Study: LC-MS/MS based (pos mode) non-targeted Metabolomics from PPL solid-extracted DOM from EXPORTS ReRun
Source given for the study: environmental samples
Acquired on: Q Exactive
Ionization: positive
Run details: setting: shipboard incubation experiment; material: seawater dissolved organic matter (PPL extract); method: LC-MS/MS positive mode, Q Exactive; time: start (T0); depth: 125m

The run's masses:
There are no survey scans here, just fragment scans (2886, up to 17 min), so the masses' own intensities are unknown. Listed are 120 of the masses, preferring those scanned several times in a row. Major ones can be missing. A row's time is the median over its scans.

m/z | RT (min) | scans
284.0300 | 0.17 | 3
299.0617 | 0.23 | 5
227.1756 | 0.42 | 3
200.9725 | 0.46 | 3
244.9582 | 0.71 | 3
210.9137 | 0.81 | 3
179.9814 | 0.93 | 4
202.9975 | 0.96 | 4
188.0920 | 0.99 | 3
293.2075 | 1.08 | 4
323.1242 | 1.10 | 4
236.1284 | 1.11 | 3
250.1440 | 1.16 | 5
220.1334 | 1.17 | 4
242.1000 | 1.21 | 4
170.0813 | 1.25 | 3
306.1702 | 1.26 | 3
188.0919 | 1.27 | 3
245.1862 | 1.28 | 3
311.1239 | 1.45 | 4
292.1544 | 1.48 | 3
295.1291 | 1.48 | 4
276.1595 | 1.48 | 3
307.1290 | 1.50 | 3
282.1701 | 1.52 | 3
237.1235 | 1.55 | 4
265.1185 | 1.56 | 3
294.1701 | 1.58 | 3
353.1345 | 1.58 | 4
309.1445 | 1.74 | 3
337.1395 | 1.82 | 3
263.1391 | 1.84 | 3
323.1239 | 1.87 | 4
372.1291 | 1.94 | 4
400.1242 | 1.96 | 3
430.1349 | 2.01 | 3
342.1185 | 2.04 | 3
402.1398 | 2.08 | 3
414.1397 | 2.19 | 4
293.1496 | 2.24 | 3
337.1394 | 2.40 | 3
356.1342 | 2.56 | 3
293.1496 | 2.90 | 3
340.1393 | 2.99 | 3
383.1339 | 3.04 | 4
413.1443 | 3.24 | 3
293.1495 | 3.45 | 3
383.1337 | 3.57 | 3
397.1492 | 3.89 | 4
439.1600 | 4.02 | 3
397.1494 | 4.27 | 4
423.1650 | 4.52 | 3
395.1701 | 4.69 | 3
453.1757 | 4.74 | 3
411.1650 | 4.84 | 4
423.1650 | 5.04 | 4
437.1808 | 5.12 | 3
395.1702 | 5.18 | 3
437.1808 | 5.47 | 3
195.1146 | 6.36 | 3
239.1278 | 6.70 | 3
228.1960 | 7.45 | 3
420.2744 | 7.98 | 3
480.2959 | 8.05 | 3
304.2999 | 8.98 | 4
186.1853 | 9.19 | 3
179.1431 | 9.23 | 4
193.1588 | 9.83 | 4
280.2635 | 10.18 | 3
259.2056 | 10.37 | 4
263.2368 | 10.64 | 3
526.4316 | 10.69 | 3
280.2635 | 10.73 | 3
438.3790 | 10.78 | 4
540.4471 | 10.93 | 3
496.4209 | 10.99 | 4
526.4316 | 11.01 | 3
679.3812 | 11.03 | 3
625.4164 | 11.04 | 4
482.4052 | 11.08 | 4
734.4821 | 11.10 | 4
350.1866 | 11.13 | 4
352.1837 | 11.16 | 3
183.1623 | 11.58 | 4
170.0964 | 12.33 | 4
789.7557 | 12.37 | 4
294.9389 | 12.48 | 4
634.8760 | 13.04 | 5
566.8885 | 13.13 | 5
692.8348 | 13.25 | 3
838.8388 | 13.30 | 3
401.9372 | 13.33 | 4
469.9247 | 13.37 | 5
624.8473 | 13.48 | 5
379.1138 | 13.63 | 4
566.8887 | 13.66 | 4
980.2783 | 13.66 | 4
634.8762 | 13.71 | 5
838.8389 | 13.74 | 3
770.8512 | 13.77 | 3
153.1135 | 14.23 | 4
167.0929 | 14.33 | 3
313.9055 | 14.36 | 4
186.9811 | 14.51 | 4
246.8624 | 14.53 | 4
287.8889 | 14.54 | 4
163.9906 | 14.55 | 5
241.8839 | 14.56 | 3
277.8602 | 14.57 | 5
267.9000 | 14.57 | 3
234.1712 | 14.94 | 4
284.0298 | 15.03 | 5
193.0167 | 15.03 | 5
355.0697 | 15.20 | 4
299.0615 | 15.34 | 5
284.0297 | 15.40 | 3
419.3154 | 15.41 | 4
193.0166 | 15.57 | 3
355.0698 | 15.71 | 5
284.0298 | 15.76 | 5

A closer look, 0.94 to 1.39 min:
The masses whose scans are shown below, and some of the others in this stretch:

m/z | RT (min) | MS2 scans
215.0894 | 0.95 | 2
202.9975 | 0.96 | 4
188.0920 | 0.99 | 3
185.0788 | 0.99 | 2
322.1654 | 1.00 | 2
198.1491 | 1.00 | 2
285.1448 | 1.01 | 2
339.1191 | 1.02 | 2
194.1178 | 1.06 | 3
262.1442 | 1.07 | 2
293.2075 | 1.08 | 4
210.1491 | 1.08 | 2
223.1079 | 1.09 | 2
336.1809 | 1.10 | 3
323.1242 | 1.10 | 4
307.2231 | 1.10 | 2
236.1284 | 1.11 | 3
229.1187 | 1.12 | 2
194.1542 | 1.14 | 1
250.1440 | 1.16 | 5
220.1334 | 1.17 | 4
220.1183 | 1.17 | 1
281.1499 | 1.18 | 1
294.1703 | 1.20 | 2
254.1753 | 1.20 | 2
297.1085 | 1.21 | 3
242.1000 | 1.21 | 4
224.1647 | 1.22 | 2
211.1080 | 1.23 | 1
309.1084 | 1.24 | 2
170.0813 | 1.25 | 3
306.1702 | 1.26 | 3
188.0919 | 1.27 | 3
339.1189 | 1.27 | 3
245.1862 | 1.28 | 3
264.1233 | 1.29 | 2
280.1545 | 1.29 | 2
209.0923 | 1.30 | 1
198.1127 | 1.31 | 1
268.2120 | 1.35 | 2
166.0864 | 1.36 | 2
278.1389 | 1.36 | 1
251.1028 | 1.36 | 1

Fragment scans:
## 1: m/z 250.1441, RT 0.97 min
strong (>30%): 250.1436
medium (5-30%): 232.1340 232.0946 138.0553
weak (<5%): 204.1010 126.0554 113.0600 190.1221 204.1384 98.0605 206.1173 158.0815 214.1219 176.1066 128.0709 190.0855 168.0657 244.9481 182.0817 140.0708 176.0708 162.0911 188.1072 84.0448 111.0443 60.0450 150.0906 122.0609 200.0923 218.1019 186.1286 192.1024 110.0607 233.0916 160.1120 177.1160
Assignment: Composition C14H20NO3+; not identified further.
Annotated peaks:
250.1436: C14H20NO3+ (precursor)
232.1340: C14H18NO2+ loss of H2O
206.1173: C12H16NO2+ loss of C2H4O
204.1384: C13H18NO+ loss of CH2O2
192.1024: C11H14NO2+ loss of C3H6O
188.1072: C12H14NO+ loss of C2H6O2
186.1286: C13H16N+ loss of CH2O2 + H2O
182.0817: C9H12NO3+ loss of C5H8
177.1160: C11H15NO+•
176.1066: C11H14NO+ loss of C3H6O2
176.0708: C10H10NO2+ loss of C4H10O
168.0657: C8H10NO3+ loss of C6H10
162.0911: C10H12NO+ loss of C4H8O2
160.1120: C11H14N+ loss of C3H6O3
158.0815: C7H12NO3+ loss of C7H8
140.0708: C7H10NO2+
138.0553: C7H8NO2+
128.0709: C6H10NO2+
126.0554: C6H8NO2+
122.0609: C7H8NO+
113.0600: C6H9O2+
111.0443: C6H7O2+
110.0607: C6H8NO+
98.0605: C5H8NO+
84.0448: C4H6NO+
60.0450: C2H6NO+

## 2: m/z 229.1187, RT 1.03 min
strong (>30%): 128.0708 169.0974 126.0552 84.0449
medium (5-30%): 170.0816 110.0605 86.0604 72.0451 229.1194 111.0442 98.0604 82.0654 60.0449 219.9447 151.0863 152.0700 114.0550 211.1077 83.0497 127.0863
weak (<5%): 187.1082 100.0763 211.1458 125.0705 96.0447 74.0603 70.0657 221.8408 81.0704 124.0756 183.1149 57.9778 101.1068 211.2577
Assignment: Composition C10H17N2O4+; not identified further.
Annotated peaks:
229.1194: C10H17N2O4+ (precursor)
211.1077: C10H15N2O3+ loss of H2O
187.1082: C8H15N2O3+ loss of C2H2O
170.0816: C8H12NO3+ loss of C2H5NO
169.0974: C8H13N2O2+ loss of C2H4O2
152.0700: C8H10NO2+ loss of C2H7NO2
151.0863: C8H11N2O+ loss of C2H6O3
128.0708: C6H10NO2+
127.0863: C6H11N2O+
126.0552: C6H8NO2+
125.0705: C6H9N2O+
114.0550: C5H8NO2+
111.0442: C6H7O2+
110.0605: C6H8NO+
100.0763: C5H10NO+
98.0604: C5H8NO+
96.0447: C5H6NO+
86.0604: C4H8NO+
84.0449: C4H6NO+
83.0497: C5H7O+
82.0654: C5H8N+
72.0451: C3H6NO+
60.0449: C2H6NO+
Chance of each structure for C10H18N2O5 [M+H-H2O]+:
CC(=O)NC1C(O)OC(C)C(O)C1NC(C)=O (7%)
2,4-diacetamido-2,4,6-trideoxy-altrose, CC(=O)NC1C(C)OC(O)C(NC(C)=O)C1O (5%)
not listed (88%)

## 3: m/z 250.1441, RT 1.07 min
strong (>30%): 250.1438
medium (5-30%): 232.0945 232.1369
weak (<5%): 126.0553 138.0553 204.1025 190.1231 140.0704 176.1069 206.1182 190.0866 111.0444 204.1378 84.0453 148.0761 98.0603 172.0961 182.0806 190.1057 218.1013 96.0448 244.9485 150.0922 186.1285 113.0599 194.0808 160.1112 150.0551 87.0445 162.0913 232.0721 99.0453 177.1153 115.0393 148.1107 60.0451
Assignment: Composition C14H20NO3+; not identified further.
Annotated peaks:
250.1438: C14H20NO3+ (precursor)
206.1182: C12H16NO2+ loss of C2H4O
204.1025: C12H14NO2+ loss of C2H6O
194.0808: C10H12NO3+ loss of C4H8
190.1231: C12H16NO+ loss of C2H4O2
190.0866: C11H12NO2+ loss of C3H8O
186.1285: C13H16N+ loss of CH2O2 + H2O
177.1153: C11H15NO+•
176.1069: C11H14NO+ loss of C3H6O2
162.0913: C10H12NO+ loss of C4H8O2
150.0922: C9H12NO+
150.0551: C8H8NO2+
148.0761: C9H10NO+
140.0704: C7H10NO2+
138.0553: C7H8NO2+
126.0553: C6H8NO2+
115.0393: C5H7O3+
113.0599: C6H9O2+
111.0444: C6H7O2+
99.0453: C5H7O2+
98.0603: C5H8NO+
96.0448: C5H6NO+
87.0445: C4H7O2+
84.0453: C4H6NO+
60.0451: C2H6NO+

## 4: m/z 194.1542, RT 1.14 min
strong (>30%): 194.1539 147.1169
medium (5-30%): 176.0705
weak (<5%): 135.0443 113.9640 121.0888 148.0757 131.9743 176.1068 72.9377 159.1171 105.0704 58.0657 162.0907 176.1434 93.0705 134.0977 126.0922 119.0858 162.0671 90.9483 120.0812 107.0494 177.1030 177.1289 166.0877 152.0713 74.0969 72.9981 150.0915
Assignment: Composition C12H20NO+; not identified further.
Annotated peaks:
194.1539: C12H20NO+ (precursor)
159.1171: C12H15+ loss of H2O + NH3
147.1169: C11H15+ loss of CH5NO
105.0704: C8H9+ loss of C4H11NO
58.0657: C3H8N+

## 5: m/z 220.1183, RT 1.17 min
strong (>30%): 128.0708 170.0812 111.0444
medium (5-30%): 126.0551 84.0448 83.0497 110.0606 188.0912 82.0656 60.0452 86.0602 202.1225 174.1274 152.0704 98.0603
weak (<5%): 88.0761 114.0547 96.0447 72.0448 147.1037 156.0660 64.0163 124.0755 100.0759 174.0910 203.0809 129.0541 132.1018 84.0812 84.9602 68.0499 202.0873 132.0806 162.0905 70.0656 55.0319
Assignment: Likely formula C9H17NO5 ([M+H]+, ion C9H18NO5+). Likely class: Organooxygen compounds.
Annotated peaks:
170.0812: C8H12NO3+
152.0704: C8H10NO2+
128.0708: C6H10NO2+ loss of C3H8O3
126.0551: C6H8NO2+
114.0547: C5H8NO2+
111.0444: C6H7O2+
110.0606: C6H8NO+
98.0603: C5H8NO+
96.0447: C5H6NO+
88.0761: C4H10NO+
86.0602: C4H8NO+
84.0448: C4H6NO+
83.0497: C5H7O+
82.0656: C5H8N+
72.0448: C3H6NO+
60.0452: C2H6NO+

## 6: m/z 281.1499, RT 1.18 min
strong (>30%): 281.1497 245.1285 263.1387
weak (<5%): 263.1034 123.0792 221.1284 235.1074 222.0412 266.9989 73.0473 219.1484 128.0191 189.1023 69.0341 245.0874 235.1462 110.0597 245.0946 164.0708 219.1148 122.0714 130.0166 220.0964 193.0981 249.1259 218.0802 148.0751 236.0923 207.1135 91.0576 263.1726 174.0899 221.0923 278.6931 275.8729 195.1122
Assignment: Composition C14H21N2O4+; not identified further.
Annotated peaks:
281.1497: C14H21N2O4+ (precursor)
245.1285: C14H17N2O2+ loss of 2 H2O
Chance of each structure for C14H20N2O4 [M+H]+:
NCCCC(NC(Cc1ccccc1)C(=O)O)C(=O)O (16%)
2,5-bis(propylamino)terephthalic acid, CCCNc1cc(C(=O)O)c(NCCC)cc1C(=O)O (9%)
not listed (75%)

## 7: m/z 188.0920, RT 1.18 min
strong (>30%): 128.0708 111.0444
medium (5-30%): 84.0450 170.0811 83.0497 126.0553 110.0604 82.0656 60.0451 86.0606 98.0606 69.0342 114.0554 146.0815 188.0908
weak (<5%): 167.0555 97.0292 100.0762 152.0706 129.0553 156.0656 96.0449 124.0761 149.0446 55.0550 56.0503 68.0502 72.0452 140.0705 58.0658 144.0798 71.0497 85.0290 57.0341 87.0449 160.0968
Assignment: Composition C8H14NO4+; not identified further. Likely class: Organooxygen compounds. Possibly formed in the source.
Annotated peaks:
188.0908: C8H14NO4+ (precursor)
170.0811: C8H12NO3+ loss of H2O
152.0706: C8H10NO2+ loss of 2 H2O
146.0815: C6H12NO3+ loss of C2H2O
129.0553: C6H9O3+ loss of C2H5NO
128.0708: C6H10NO2+ loss of C2H4O2
126.0553: C6H8NO2+ loss of C2H6O2
114.0554: C5H8NO2+ loss of C3H6O2
111.0444: C6H7O2+ loss of C2H7NO2
110.0604: C6H8NO+ loss of C2H6O3
100.0762: C5H10NO+ loss of C3H4O3
98.0606: C5H8NO+ loss of C3H6O3
97.0292: C5H5O2+ loss of C3H9NO2
86.0606: C4H8NO+
84.0450: C4H6NO+
83.0497: C5H7O+
82.0656: C5H8N+
69.0342: C4H5O+
60.0451: C2H6NO+

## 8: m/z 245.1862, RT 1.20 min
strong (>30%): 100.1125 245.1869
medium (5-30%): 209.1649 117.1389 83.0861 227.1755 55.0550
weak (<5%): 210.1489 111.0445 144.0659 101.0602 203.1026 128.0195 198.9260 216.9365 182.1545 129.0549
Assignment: Likely formula C12H24N2O3 ([M+H]+, ion C12H25N2O3+).
Annotated peaks:
245.1869: C12H25N2O3+ (precursor)
227.1755: C12H23N2O2+ loss of H2O
209.1649: C12H21N2O+ loss of 2 H2O
117.1389: C6H17N2+
100.1125: C6H14N+
83.0861: C6H11+
55.0550: C4H7+
Chance of each structure for C12H24N2O3 [M+H]+:
6-(6-aminohexylamino)-6-oxohexanoic acid, NCCCCCCNC(=O)CCCCC(=O)O (in silico) (22%)
not listed (78%)

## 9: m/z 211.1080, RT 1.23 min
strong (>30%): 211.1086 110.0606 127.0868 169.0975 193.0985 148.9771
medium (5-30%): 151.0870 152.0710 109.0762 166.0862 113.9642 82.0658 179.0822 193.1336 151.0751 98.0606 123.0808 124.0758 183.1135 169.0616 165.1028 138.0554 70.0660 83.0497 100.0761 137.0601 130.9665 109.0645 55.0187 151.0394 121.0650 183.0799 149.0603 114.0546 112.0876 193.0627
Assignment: Composition C10H15N2O3+; not identified further.
Annotated peaks:
211.1086: C10H15N2O3+ (precursor)
193.0985: C10H13N2O2+ loss of H2O
183.1135: C9H15N2O2+ loss of CO
179.0822: C9H11N2O2+ loss of CH4O
169.0975: C8H13N2O2+ loss of C2H2O
169.0616: C7H9N2O3+ loss of C3H6
166.0862: C9H12NO2+ loss of CH3NO
165.1028: C9H13N2O+ loss of CH2O2
152.0710: C8H10NO2+ loss of C2H5NO
151.0870: C8H11N2O+ loss of C2H4O2
151.0751: C9H11O2+ loss of CH4N2O
151.0394: C8H7O3+ loss of C2H8N2
149.0603: C9H9O2+ loss of CH6N2O
138.0554: C7H8NO2+ loss of C3H7NO
137.0601: C8H9O2+ loss of C2H6N2O
127.0868: C6H11N2O+ loss of C4H4O2
124.0758: C7H10NO+ loss of C3H5NO2
123.0808: C8H11O+ loss of C2H4N2O2
121.0650: C8H9O+ loss of C2H6N2O2
114.0546: C5H8NO2+ loss of C5H7NO
110.0606: C6H8NO+
109.0762: C6H9N2+
109.0645: C7H9O+
100.0761: C5H10NO+
98.0606: C5H8NO+
83.0497: C5H7O+
82.0658: C5H8N+
70.0660: C4H8N+
55.0187: C3H3O+

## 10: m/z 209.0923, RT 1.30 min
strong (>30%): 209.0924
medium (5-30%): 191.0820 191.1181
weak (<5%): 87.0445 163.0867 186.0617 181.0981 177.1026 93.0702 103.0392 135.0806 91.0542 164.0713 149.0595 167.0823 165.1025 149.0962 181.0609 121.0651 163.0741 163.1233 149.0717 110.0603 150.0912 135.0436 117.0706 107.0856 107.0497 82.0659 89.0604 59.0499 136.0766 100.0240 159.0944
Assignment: Composition C10H13N2O3+; not identified further.
Annotated peaks:
209.0924: C10H13N2O3+ (precursor)
191.0820: C10H11N2O2+ loss of H2O
181.0981: C9H13N2O2+ loss of CO
181.0609: C8H9N2O3+ loss of C2H4
167.0823: C8H11N2O2+ loss of C2H2O
165.1025: C9H13N2O+ loss of CO2
164.0713: C9H10NO2+ loss of CH3NO
163.0867: C9H11N2O+ loss of CH2O2
150.0912: C9H12NO+ loss of CHNO2
149.0717: C8H9N2O+ loss of C2H4O2
149.0595: C9H9O2+ loss of CH4N2O
136.0766: C8H10NO+ loss of C2H3NO2
135.0806: C9H11O+ loss of CH2N2O2
135.0436: C8H7O2+ loss of C2H6N2O
121.0651: C8H9O+ loss of C2H4N2O2
117.0706: C9H9+ loss of CH4N2O3
110.0603: C6H8NO+ loss of C4H5NO2
107.0856: C8H11+
107.0497: C7H7O+
103.0392: C4H7O3+
93.0702: C7H9+
91.0542: C7H7+
89.0604: C4H9O2+
87.0445: C4H7O2+
82.0659: C5H8N+
59.0499: C3H7O+
Chance of each structure for C10H12N2O3 [M+H]+:
Allobarbital, C=CCC1(CC=C)C(=O)NC(=O)NC1=O (37%)
not listed (63%)

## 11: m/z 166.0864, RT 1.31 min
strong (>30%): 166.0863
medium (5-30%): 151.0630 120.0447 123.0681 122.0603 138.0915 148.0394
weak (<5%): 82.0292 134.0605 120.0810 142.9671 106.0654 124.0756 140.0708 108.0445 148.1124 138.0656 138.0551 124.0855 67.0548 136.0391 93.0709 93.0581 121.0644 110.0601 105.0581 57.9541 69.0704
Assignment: Composition C9H12NO2+; not identified further.
Annotated peaks:
166.0863: C9H12NO2+ (precursor)
151.0630: C8H9NO2+•
140.0708: C7H10NO2+ loss of C2H2
138.0915: C8H12NO+ loss of CO
138.0551: C7H8NO2+ loss of C2H4
134.0605: C8H8NO+ loss of CH4O
124.0756: C7H10NO+ loss of C2H2O
123.0681: C7H9NO+•
122.0603: C7H8NO+ loss of C2H4O
120.0810: C8H10N+ loss of CH2O2
120.0447: C7H6NO+ loss of C2H6O
108.0445: C6H6NO+ loss of C3H6O
106.0654: C7H8N+ loss of C2H4O2
82.0292: C4H4NO+ loss of C5H8O
67.0548: C5H7+ loss of C4H5NO2

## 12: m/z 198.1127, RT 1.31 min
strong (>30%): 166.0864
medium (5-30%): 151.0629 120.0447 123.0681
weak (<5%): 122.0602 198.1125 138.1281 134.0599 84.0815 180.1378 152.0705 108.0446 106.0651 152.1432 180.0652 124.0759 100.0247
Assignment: Likely formula C10H15NO3 ([M+H]+, ion C10H16NO3+).
Annotated peaks:
198.1125: C10H16NO3+ (precursor)
166.0864: C9H12NO2+ loss of CH4O
151.0629: C8H9NO2+•
122.0602: C7H8NO+ loss of C3H8O2
120.0447: C7H6NO+

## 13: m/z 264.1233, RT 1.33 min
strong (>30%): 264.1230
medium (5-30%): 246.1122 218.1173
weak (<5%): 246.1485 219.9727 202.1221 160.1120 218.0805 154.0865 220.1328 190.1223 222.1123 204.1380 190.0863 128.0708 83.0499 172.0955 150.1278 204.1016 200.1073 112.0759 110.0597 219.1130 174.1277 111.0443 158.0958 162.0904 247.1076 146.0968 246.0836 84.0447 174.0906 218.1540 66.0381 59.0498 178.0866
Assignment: Composition C14H18NO4+; not identified further.
Annotated peaks:
264.1230: C14H18NO4+ (precursor)
246.1122: C14H16NO3+ loss of H2O
222.1123: C12H16NO3+ loss of C2H2O
218.1173: C13H16NO2+ loss of CH2O2
204.1016: C12H14NO2+ loss of C2H4O2
200.1073: C13H14NO+ loss of CH2O2 + H2O
190.1223: C12H16NO+ loss of C2H2O3
190.0863: C11H12NO2+ loss of C3H6O2
178.0866: C10H12NO2+ loss of C4H6O2
174.1277: C12H16N+ loss of C2H2O4
160.1120: C11H14N+
154.0865: C8H12NO2+
150.1278: C10H16N+
146.0968: C10H12N+
128.0708: C6H10NO2+
112.0759: C6H10NO+
111.0443: C6H7O2+
110.0597: C6H8NO+
84.0447: C4H6NO+
83.0499: C5H7O+
59.0498: C3H7O+

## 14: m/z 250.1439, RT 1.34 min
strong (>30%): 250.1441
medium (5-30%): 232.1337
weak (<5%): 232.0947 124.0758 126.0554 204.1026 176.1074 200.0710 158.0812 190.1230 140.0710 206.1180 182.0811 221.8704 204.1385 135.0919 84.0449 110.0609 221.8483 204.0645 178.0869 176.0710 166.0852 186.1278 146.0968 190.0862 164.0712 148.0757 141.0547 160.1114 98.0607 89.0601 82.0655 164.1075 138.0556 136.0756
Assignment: Composition C14H20NO3+; not identified further.
Annotated peaks:
250.1441: C14H20NO3+ (precursor)
232.1337: C14H18NO2+ loss of H2O
206.1180: C12H16NO2+ loss of C2H4O
204.1385: C13H18NO+ loss of CH2O2
204.1026: C12H14NO2+ loss of C2H6O
190.1230: C12H16NO+ loss of C2H4O2
190.0862: C11H12NO2+ loss of C3H8O
186.1278: C13H16N+ loss of CH2O2 + H2O
182.0811: C9H12NO3+ loss of C5H8
178.0869: C10H12NO2+ loss of C4H8O
176.1074: C11H14NO+ loss of C3H6O2
176.0710: C10H10NO2+ loss of C4H10O
164.1075: C10H14NO+ loss of C4H6O2
164.0712: C9H10NO2+ loss of C5H10O
158.0812: C7H12NO3+ loss of C7H8
148.0757: C9H10NO+
146.0968: C10H12N+
141.0547: C7H9O3+
140.0710: C7H10NO2+
138.0556: C7H8NO2+
136.0756: C8H10NO+
126.0554: C6H8NO2+
124.0758: C7H10NO+
110.0609: C6H8NO+
98.0607: C5H8NO+
84.0449: C4H6NO+
82.0655: C5H8N+

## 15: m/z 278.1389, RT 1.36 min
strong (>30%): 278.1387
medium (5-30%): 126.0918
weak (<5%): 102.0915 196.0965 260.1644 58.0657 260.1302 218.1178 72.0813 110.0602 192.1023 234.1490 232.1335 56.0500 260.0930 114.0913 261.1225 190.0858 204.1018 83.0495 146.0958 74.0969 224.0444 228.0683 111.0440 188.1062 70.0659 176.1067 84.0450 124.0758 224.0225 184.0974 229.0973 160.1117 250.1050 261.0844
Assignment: Composition C15H20NO4+; not identified further.
Annotated peaks:
278.1387: C15H20NO4+ (precursor)
234.1490: C14H20NO2+ loss of CO2
232.1335: C14H18NO2+ loss of CH2O2
218.1178: C13H16NO2+ loss of C2H4O2
204.1018: C12H14NO2+ loss of C3H6O2
196.0965: C10H14NO3+ loss of C5H6O
192.1023: C11H14NO2+ loss of C4H6O2
184.0974: C9H14NO3+ loss of C6H6O
176.1067: C11H14NO+
160.1117: C11H14N+
146.0958: C10H12N+
126.0918: C7H12NO+
124.0758: C7H10NO+
114.0913: C6H12NO+
111.0440: C6H7O2+
110.0602: C6H8NO+
102.0915: C5H12NO+
84.0450: C4H6NO+
83.0495: C5H7O+
74.0969: C4H12N+
72.0813: C4H10N+
70.0659: C4H8N+
58.0657: C3H8N+
56.0500: C3H6N+

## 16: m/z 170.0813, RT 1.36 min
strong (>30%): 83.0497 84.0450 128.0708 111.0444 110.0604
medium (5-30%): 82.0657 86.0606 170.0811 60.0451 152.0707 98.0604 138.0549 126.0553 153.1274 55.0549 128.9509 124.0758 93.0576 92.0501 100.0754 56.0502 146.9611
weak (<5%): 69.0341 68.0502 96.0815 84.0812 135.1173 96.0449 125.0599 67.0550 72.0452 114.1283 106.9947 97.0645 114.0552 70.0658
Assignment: Composition C8H12NO3+; not identified further.
Annotated peaks:
170.0811: C8H12NO3+ (precursor)
152.0707: C8H10NO2+ loss of H2O
138.0549: C7H8NO2+ loss of CH4O
128.0708: C6H10NO2+ loss of C2H2O
126.0553: C6H8NO2+ loss of C2H4O
124.0758: C7H10NO+ loss of CH2O2
111.0444: C6H7O2+ loss of C2H5NO
110.0604: C6H8NO+ loss of C2H4O2
100.0754: C5H10NO+ loss of C3H2O2
98.0604: C5H8NO+ loss of C3H4O2
92.0501: C6H6N+ loss of C2H6O3
86.0606: C4H8NO+ loss of C4H4O2
84.0450: C4H6NO+ loss of C4H6O2
83.0497: C5H7O+ loss of C3H5NO2
82.0657: C5H8N+ loss of C3H4O3
60.0451: C2H6NO+
56.0502: C3H6N+
55.0549: C4H7+

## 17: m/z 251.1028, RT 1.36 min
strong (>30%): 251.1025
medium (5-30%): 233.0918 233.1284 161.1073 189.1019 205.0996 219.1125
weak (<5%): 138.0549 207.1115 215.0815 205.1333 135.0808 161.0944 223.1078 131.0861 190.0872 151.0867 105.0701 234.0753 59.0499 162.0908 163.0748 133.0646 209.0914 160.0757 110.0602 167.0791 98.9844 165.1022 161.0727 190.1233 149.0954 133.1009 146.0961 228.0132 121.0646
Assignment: Composition C12H15N2O4+; not identified further.
Annotated peaks:
251.1025: C12H15N2O4+ (precursor)
233.0918: C12H13N2O3+ loss of H2O
223.1078: C11H15N2O3+ loss of CO
215.0815: C12H11N2O2+ loss of 2 H2O
190.0872: C11H12NO2+ loss of CH3NO2
189.1019: C11H13N2O+ loss of CH2O3
165.1022: C9H13N2O+ loss of C3H2O3
162.0908: C10H12NO+ loss of C2H3NO3
161.1073: C10H13N2+ loss of C2H2O4
160.0757: C10H10NO+ loss of C2H5NO3
151.0867: C8H11N2O+
146.0961: C10H12N+
138.0549: C7H8NO2+
135.0808: C9H11O+
133.1009: C10H13+
133.0646: C9H9O+
131.0861: C10H11+
121.0646: C8H9O+
110.0602: C6H8NO+
105.0701: C8H9+
59.0499: C3H7O+

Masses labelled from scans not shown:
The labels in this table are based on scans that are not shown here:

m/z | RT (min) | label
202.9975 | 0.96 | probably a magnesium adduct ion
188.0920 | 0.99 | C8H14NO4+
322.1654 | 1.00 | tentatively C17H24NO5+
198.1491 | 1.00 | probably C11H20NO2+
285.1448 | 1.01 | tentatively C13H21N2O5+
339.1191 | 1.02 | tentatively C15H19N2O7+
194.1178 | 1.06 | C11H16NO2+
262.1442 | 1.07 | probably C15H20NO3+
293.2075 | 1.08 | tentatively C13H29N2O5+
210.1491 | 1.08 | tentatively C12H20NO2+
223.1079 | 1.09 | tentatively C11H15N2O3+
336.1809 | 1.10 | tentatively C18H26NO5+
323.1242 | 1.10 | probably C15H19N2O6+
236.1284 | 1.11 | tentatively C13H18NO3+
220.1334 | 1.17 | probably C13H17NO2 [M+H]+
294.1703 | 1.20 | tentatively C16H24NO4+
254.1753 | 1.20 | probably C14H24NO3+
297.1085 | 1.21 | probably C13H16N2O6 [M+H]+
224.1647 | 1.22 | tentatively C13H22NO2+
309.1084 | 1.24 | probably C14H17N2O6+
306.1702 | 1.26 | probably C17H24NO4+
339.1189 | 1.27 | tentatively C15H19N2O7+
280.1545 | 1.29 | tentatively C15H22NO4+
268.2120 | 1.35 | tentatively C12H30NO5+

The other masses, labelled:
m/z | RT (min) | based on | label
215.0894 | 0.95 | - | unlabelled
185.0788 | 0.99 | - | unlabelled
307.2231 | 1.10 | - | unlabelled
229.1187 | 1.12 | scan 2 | C10H17N2O4+
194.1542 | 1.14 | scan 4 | C12H20NO+
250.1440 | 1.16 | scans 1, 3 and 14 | C14H20NO3+
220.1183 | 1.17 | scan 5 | probably C9H17NO5 [M+H]+
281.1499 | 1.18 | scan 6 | C14H21N2O4+
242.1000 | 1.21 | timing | probably [M+Na]+ of the molecule that gives 220.1183 (C9H17NO5)
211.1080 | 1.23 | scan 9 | C10H15N2O3+
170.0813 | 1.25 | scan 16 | C8H12NO3+
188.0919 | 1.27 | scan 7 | C8H14NO4+
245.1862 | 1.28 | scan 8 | probably C12H24N2O3 [M+H]+
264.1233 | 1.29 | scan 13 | C14H18NO4+
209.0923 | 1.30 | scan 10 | C10H13N2O3+
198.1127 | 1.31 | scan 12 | probably C10H15NO3 [M+H]+
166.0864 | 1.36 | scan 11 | C9H12NO2+
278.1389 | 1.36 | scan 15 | C15H20NO4+
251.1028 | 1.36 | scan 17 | C12H15N2O4+

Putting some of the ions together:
- At 1.17 min, 2 masses probably come from one molecule, C9H17NO5: 220.1183 [M+H]+ and 242.1000 [M+Na]+.